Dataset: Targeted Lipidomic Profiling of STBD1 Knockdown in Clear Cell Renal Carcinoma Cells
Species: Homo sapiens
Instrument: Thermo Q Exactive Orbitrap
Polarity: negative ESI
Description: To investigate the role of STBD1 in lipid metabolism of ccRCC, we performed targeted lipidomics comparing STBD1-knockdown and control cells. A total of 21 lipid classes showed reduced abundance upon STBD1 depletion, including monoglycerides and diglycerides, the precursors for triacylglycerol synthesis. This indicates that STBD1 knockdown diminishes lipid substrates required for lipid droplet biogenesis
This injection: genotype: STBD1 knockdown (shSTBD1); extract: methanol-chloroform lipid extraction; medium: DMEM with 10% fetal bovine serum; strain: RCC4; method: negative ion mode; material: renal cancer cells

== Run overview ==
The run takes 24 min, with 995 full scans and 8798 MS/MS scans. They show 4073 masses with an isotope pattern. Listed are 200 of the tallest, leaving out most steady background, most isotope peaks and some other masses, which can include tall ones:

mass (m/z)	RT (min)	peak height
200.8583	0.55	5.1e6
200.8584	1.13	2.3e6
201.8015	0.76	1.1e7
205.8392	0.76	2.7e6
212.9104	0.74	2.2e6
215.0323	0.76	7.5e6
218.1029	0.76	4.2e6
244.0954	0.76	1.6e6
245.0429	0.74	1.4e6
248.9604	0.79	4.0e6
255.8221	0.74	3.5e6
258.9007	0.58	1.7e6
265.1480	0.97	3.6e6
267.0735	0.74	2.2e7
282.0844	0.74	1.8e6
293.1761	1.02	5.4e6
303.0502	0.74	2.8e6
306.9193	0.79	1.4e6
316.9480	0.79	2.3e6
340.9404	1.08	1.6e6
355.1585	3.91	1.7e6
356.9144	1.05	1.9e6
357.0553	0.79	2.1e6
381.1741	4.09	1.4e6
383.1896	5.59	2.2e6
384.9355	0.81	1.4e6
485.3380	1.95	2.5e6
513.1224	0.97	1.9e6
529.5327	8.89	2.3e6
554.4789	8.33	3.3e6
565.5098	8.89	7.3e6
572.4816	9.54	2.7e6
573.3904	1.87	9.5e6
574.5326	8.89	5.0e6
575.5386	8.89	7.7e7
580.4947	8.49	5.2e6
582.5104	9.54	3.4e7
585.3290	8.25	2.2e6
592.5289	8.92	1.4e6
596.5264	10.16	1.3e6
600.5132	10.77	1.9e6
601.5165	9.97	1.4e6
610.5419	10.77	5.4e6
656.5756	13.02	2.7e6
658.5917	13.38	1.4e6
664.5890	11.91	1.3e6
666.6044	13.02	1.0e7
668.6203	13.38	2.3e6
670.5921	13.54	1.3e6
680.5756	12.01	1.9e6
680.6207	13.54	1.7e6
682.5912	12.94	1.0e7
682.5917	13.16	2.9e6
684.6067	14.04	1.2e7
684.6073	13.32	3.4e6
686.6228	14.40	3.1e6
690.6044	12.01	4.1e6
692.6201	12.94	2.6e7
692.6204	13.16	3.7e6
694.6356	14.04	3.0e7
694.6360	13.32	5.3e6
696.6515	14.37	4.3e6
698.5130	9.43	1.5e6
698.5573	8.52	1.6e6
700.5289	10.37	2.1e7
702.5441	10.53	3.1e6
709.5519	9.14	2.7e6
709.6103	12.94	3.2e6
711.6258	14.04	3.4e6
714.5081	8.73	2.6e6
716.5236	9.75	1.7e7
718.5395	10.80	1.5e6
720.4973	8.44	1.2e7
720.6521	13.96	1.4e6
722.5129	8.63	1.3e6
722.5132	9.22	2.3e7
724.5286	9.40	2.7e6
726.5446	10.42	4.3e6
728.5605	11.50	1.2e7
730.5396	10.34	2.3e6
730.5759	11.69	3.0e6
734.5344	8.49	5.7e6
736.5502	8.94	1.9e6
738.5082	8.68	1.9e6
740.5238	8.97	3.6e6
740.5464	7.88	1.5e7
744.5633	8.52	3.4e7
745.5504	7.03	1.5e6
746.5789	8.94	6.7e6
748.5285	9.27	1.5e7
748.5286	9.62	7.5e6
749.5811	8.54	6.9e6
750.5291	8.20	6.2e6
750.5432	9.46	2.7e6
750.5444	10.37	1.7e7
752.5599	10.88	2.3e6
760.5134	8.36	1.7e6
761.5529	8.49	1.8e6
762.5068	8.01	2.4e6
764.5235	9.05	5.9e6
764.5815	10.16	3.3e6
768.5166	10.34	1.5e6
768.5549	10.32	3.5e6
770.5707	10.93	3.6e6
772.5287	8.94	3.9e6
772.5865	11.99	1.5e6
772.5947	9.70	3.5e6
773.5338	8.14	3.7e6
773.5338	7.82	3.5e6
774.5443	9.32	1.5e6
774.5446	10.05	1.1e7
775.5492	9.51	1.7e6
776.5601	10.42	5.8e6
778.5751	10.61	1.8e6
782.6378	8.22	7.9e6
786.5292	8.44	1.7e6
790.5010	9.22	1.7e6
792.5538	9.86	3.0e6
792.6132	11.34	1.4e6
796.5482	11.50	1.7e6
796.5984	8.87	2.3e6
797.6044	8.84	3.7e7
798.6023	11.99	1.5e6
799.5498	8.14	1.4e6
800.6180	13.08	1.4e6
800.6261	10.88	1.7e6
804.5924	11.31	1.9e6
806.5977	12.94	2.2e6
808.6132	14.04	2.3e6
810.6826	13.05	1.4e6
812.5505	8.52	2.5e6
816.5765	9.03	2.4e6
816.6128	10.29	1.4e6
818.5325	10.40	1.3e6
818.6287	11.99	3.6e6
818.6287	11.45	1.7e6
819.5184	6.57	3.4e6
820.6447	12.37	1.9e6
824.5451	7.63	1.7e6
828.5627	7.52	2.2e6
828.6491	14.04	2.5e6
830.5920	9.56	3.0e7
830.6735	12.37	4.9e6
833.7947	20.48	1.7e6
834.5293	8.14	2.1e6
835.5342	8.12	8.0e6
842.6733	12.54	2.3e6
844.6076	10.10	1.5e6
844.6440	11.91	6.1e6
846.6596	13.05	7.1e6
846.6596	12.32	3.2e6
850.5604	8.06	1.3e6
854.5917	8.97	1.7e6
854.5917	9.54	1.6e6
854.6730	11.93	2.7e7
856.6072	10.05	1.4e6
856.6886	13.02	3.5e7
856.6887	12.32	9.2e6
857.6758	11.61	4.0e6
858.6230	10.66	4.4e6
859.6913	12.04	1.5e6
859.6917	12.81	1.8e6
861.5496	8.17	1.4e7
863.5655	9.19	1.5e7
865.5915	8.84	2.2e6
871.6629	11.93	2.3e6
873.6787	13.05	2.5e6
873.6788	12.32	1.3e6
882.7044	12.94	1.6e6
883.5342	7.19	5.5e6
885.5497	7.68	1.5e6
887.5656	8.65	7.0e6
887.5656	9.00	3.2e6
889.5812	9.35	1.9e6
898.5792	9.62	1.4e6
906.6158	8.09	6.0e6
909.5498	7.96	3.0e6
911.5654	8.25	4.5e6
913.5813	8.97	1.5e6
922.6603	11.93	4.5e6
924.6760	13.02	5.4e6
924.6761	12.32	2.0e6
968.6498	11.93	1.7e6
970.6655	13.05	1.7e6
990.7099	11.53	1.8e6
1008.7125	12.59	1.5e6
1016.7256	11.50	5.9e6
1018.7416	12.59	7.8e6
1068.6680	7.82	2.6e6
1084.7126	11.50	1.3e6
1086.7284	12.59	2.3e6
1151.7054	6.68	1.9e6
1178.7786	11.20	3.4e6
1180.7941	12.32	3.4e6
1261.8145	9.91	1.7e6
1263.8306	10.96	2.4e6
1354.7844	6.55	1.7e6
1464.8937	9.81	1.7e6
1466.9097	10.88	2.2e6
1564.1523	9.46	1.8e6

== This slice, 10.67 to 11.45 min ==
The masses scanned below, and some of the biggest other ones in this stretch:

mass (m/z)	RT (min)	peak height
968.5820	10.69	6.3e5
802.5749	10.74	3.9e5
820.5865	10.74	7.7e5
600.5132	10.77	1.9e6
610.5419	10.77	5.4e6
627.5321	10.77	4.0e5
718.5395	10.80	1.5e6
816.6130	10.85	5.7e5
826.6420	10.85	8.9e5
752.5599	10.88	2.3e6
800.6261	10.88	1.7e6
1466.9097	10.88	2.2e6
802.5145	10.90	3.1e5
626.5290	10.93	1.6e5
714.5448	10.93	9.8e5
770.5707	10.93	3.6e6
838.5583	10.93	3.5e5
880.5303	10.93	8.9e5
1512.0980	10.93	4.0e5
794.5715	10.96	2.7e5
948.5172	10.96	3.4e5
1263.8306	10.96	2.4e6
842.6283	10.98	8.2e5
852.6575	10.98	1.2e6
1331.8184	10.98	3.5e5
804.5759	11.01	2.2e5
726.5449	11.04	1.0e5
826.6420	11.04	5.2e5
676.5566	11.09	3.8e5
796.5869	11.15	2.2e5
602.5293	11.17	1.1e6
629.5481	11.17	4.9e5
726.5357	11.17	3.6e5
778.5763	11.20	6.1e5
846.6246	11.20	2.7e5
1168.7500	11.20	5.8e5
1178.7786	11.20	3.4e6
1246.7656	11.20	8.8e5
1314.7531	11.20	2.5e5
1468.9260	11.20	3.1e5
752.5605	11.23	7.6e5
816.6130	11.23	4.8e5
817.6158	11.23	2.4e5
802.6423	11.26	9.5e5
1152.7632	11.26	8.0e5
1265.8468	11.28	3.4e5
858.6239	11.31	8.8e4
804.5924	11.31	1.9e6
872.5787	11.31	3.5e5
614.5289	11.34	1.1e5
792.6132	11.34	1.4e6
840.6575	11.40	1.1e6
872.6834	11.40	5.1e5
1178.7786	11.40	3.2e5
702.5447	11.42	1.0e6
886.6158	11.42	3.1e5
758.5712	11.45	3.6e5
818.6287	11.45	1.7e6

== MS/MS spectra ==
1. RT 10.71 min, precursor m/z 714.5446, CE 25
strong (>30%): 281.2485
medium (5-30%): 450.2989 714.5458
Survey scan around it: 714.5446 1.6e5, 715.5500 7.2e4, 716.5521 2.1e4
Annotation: C40H77NO7P-; most likely C40H78NO7P as [M-H]-. No structure assigned. (p = 0.98)

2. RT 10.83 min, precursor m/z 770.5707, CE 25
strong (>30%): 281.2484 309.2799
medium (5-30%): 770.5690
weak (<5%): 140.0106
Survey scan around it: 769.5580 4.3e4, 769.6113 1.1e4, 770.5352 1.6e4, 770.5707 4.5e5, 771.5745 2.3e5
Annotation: phosphatidylethanolamine; PE 18:1_20:1; C43H82NO8P; [M-H]-.

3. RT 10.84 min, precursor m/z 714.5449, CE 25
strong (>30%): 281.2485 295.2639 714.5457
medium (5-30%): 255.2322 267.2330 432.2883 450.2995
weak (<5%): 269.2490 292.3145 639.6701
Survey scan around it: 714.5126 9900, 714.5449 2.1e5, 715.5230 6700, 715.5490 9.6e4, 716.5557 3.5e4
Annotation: C40H77NO7P-; most likely C40H78NO7P as [M-H]-. No structure assigned. (p = 0.98)

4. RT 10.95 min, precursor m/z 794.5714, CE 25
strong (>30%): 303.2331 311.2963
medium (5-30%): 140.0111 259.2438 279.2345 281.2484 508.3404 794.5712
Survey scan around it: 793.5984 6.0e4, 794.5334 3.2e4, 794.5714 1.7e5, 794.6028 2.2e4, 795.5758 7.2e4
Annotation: Fragments are those of a phosphatidylethanolamine. Mass fits PE 20:0_20:4, C45H82NO8P, as [M-H]-.

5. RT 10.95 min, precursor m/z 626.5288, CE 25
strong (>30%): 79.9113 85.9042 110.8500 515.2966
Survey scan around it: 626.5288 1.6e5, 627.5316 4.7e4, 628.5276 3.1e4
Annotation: Likely inorganic or metal-containing ion. (p = 0.65)

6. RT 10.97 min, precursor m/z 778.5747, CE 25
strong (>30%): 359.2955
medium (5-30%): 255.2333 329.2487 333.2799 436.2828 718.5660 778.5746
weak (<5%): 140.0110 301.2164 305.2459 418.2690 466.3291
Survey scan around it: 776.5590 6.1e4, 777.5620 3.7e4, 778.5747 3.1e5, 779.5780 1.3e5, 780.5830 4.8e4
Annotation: Assigned product ions: 436.2828 C21H43NO6P-, 359.2955 C24H39O2-, 333.2799 C22H37O2-, 329.2487 C22H33O2-, 301.2164 C20H29O2-, 255.2333 C16H31O2-. C45H81NO7P-; most likely C45H82NO7P as [M-H]-. No structure assigned. (p = 0.93)

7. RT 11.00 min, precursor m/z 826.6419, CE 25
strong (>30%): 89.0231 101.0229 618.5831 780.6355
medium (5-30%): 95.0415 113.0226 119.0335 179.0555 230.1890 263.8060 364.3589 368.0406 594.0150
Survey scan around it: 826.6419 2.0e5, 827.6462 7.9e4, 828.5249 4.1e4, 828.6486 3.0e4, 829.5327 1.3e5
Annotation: Composition C47H88NO10-; not identified further. (p = 0.97)

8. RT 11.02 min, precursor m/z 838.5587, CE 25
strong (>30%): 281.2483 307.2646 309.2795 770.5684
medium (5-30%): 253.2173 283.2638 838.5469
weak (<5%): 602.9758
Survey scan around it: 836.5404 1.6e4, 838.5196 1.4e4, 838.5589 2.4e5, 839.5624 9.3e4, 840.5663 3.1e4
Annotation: Elutes with scan 2, and together they fit one molecule, C43H82NO8P, as [M-H]- there and [M-H+HCOONa]- here. [M-H+HCOONa]- of PE 38:2, C43H82NO8P. This ion alone may not settle the call. (p = 0.92)

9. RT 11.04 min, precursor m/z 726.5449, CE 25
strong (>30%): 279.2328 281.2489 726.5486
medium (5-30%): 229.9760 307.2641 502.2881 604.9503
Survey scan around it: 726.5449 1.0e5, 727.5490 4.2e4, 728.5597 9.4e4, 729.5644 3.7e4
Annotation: Assigned ions: 307.2641 C20H35O2-, 281.2489 C18H33O2-, 279.2328 C18H31O2-. C41H77NO7P-; most likely C41H78NO7P as [M-H]-. No structure assigned. (p = 0.95)

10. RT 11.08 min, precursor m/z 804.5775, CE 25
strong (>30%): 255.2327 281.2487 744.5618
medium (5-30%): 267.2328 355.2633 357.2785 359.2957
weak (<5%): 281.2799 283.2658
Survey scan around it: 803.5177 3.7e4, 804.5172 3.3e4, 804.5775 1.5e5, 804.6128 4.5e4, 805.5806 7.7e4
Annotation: [M+HCOO]- of PC 34:1, C42H82NO8P. (p = 0.95)

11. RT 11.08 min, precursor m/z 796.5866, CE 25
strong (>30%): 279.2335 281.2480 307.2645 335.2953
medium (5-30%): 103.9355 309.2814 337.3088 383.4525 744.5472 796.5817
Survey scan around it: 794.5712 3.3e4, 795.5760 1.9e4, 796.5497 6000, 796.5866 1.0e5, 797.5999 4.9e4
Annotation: C45H83NO8P-; most likely C45H84NO8P as [M-H]-. No structure assigned. (p = 0.98)

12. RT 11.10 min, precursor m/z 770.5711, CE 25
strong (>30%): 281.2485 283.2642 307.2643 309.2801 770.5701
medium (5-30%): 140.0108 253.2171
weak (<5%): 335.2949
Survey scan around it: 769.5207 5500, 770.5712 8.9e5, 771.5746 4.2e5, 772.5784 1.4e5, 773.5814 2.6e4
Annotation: PE 38:2, C43H82NO8P, [M-H]-; phosphatidylethanolamine by its class-specific fragments.

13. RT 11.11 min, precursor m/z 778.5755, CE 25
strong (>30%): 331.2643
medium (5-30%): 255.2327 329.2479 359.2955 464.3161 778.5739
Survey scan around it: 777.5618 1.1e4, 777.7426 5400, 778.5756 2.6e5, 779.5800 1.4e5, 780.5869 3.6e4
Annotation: [M-H]- of PE O-40:5, C45H82NO7P. (p = 0.94)

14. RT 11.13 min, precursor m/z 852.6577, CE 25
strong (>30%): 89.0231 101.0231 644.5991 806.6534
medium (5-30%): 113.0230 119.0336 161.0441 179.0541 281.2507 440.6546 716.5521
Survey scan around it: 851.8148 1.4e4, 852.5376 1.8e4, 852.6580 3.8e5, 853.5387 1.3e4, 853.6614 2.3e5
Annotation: Assigned product ions: 806.6534 C48H88NO8-, 644.5991 C42H78NO3-. Composition C49H90NO10-; not identified further. (p = 0.99)

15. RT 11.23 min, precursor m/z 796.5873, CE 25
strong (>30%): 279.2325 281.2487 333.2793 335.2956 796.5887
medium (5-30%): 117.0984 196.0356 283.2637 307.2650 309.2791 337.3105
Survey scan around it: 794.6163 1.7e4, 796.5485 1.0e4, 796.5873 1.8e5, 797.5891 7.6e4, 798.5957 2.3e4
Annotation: C45H83NO8P-; most likely C45H84NO8P as [M-H]-. No structure assigned. (p = 0.97)

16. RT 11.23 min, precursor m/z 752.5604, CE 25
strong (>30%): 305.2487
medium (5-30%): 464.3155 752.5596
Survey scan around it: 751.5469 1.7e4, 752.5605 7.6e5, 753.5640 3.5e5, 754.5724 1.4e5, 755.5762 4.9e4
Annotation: Fragments: 464.3155 C23H47NO6P-, 305.2487 C20H33O2-. C43H79NO7P-; most likely C43H80NO7P as [M-H]-. No structure assigned. (p = 1.00)

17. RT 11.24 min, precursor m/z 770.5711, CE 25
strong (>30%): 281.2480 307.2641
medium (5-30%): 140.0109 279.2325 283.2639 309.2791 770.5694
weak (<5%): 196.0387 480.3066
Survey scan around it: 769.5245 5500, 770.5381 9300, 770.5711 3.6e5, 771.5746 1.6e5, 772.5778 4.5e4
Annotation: Fragment formulas: 309.2791 C20H37O2-, 307.2641 C20H35O2-, 283.2639 C18H35O2-, 281.2480 C18H33O2-, 279.2325 C18H31O2-, 140.0109 C2H7NO4P-. phosphatidylethanolamine; PE 38:2; C43H82NO8P; [M-H]-. Sum composition; the individual chains are not resolved.

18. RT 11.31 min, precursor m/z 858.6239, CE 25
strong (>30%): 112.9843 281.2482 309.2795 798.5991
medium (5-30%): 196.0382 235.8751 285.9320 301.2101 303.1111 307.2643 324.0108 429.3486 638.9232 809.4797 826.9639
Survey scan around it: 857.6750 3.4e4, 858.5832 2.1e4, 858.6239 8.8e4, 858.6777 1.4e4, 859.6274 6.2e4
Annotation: The fragments point to phosphatidylcholine: PC 18:1_20:1, C46H88NO8P, [M+HCOO]-.

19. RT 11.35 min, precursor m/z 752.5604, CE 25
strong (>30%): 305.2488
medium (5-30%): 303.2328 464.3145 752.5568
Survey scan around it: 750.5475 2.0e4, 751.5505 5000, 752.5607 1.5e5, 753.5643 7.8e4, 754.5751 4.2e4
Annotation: Fragment formulas: 464.3145 C23H47NO6P-, 305.2488 C20H33O2-, 303.2328 C20H31O2-. C43H79NO7P-; most likely C43H80NO7P as [M-H]-. No structure assigned. (p = 0.97)

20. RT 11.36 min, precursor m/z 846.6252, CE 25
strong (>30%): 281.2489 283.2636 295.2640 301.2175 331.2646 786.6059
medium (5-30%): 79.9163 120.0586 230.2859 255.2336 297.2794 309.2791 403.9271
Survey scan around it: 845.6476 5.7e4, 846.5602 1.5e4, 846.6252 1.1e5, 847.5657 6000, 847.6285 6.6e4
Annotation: phosphatidylcholine; PC 37:1; C45H88NO8P; [M+HCOO]-.

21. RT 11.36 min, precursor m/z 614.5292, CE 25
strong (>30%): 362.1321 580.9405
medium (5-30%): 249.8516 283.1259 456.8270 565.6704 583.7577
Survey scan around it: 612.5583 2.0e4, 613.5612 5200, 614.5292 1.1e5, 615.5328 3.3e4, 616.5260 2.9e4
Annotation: Likely inorganic or metal-containing ion. (p = 0.65)

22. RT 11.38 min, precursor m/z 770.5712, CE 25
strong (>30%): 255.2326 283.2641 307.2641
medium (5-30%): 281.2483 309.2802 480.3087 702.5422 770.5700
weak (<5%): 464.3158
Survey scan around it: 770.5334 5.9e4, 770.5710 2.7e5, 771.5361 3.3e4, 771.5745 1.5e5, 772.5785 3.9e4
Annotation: Fragments: 307.2641 C20H35O2-, 283.2641 C18H35O2-, 255.2326 C16H31O2-. phosphatidylethanolamine; PE 18:0_20:2; C43H82NO8P; [M-H]-.

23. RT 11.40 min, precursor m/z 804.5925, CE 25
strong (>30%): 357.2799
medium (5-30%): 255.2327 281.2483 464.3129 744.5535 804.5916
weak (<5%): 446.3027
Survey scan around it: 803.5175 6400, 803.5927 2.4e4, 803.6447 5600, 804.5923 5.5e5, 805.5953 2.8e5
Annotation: Peaks explained: 446.3027 C23H45NO5P-, 357.2799 C24H37O2-, 281.2483 C18H33O2-, 255.2327 C16H31O2-. Composition C47H83NO7P-; not identified further. (p = 1.00) Class: Glycerophospholipids.

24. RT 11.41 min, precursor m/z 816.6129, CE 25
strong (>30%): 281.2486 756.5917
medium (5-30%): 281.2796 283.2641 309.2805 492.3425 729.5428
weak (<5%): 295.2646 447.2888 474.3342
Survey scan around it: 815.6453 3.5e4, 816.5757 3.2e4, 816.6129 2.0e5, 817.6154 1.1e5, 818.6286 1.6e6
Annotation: C45H87NO9P-; most likely C44H86NO7P as [M+HCOO]-. No structure assigned. (p = 0.96)

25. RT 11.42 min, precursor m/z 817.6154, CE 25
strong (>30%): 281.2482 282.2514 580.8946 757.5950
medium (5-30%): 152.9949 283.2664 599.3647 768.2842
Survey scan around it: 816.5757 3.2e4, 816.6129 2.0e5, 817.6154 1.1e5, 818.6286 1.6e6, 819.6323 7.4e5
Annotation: Neutral losses: C2H4O2 to 757.5950. Best ion formula, uncertain: C45H87NO9P-. What was isolated is the M+1 isotope of that ion.

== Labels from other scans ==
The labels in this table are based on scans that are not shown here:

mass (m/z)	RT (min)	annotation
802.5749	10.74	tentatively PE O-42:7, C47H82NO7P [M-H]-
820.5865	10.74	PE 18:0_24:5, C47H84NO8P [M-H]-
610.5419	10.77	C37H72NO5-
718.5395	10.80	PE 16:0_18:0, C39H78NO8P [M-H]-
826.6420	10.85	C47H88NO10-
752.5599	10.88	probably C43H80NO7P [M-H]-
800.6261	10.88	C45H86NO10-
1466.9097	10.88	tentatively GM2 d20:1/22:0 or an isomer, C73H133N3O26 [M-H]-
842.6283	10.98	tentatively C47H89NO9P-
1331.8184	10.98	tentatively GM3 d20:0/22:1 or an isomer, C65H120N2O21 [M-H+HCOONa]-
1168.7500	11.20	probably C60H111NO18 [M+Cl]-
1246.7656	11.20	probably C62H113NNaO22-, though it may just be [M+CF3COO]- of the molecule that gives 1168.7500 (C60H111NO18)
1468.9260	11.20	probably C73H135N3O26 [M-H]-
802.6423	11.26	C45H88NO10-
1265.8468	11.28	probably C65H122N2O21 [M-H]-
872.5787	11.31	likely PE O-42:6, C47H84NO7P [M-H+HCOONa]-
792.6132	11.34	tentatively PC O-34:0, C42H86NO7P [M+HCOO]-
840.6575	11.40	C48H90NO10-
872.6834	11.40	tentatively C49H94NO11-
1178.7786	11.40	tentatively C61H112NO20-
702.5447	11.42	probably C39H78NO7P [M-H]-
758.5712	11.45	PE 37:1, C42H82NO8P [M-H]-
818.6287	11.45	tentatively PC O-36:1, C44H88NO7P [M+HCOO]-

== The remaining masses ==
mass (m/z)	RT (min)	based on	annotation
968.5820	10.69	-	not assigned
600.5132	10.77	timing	probably [M+Cl]- of the molecule that gives 610.5419 (C36H71NO3)
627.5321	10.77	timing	probably [M+NO3]- of the molecule that gives 610.5419 (C36H71NO3)
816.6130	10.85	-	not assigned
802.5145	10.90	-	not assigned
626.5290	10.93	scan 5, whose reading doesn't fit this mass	not assigned
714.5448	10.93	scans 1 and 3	probably C40H78NO7P [M-H]-
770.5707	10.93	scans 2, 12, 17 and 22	PE 18:1_20:1, C43H82NO8P [M-H]-
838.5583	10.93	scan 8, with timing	probably [M-H+HCOONa]- of the molecule that gives 770.5707 (PE 18:1_20:1)
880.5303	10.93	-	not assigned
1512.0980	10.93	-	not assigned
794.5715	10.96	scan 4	PE 20:0_20:4, C45H82NO8P [M-H]-
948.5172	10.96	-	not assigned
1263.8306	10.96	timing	probably [M-H]- of the molecule that gives 1331.8184 (tentatively GM3 d20:0/22:1 or an isomer)
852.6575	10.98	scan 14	C49H90NO10-
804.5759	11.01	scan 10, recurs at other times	PC 34:1, C42H82NO8P [M+HCOO]- (perhaps background, or a peak's tail)
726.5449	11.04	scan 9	probably C41H78NO7P [M-H]-
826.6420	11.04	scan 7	C47H88NO10-
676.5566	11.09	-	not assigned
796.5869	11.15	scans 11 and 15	probably C45H84NO8P [M-H]-
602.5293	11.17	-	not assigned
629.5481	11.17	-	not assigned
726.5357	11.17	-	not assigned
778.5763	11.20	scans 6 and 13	PE O-40:5, C45H82NO7P [M-H]-
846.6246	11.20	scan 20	PC 37:1, C45H88NO8P [M+HCOO]-
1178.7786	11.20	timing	probably [M+HCOO]- of the molecule that gives 1168.7500 (C60H111NO18)
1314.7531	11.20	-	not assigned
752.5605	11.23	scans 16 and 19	probably C43H80NO7P [M-H]-
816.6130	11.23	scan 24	probably C44H86NO7P [M+HCOO]-
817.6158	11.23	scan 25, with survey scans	probably an isotope peak of 816.6130
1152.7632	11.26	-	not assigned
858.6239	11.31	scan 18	PC 18:1_20:1, C46H88NO8P [M+HCOO]-
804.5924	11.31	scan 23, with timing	probably [M-H]- of the molecule that gives 872.5787 (likely PE O-42:6)
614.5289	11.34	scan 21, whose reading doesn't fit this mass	not assigned
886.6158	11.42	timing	probably [M+HCOO+HCOONa]- of the molecule that gives 818.6287 (tentatively PC O-36:1)

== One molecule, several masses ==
- At 10.77 min, 3 masses probably come from one molecule, C36H71NO3: 610.5419 [M+HCOO]-, 600.5132 [M+Cl]- and 627.5321 [M+NO3]-.
- At 10.93 min, 2 masses probably come from one molecule, PE 18:1_20:1 (C43H82NO8P): 770.5707 [M-H]- and 838.5583 [M-H+HCOONa]-.
- At 10.98 min, 2 masses probably come from one molecule, tentatively GM3 d20:0/22:1 or an isomer (C65H120N2O21): 1331.8184 [M-H+HCOONa]- and 1263.8306 [M-H]-.
- At 11.20 min, 2 masses probably come from one molecule, C60H111NO18: 1168.7500 [M+Cl]- and 1178.7786 [M+HCOO]-.
- At 11.31 min, 2 masses probably come from one molecule, likely PE O-42:6 (C47H84NO7P): 872.5787 [M-H+HCOONa]- and 804.5924 [M-H]-.
- At 11.45 min, 2 masses probably come from one molecule, tentatively PC O-36:1 (C44H88NO7P): 818.6287 [M+HCOO]- and 886.6158 [M+HCOO+HCOONa]-.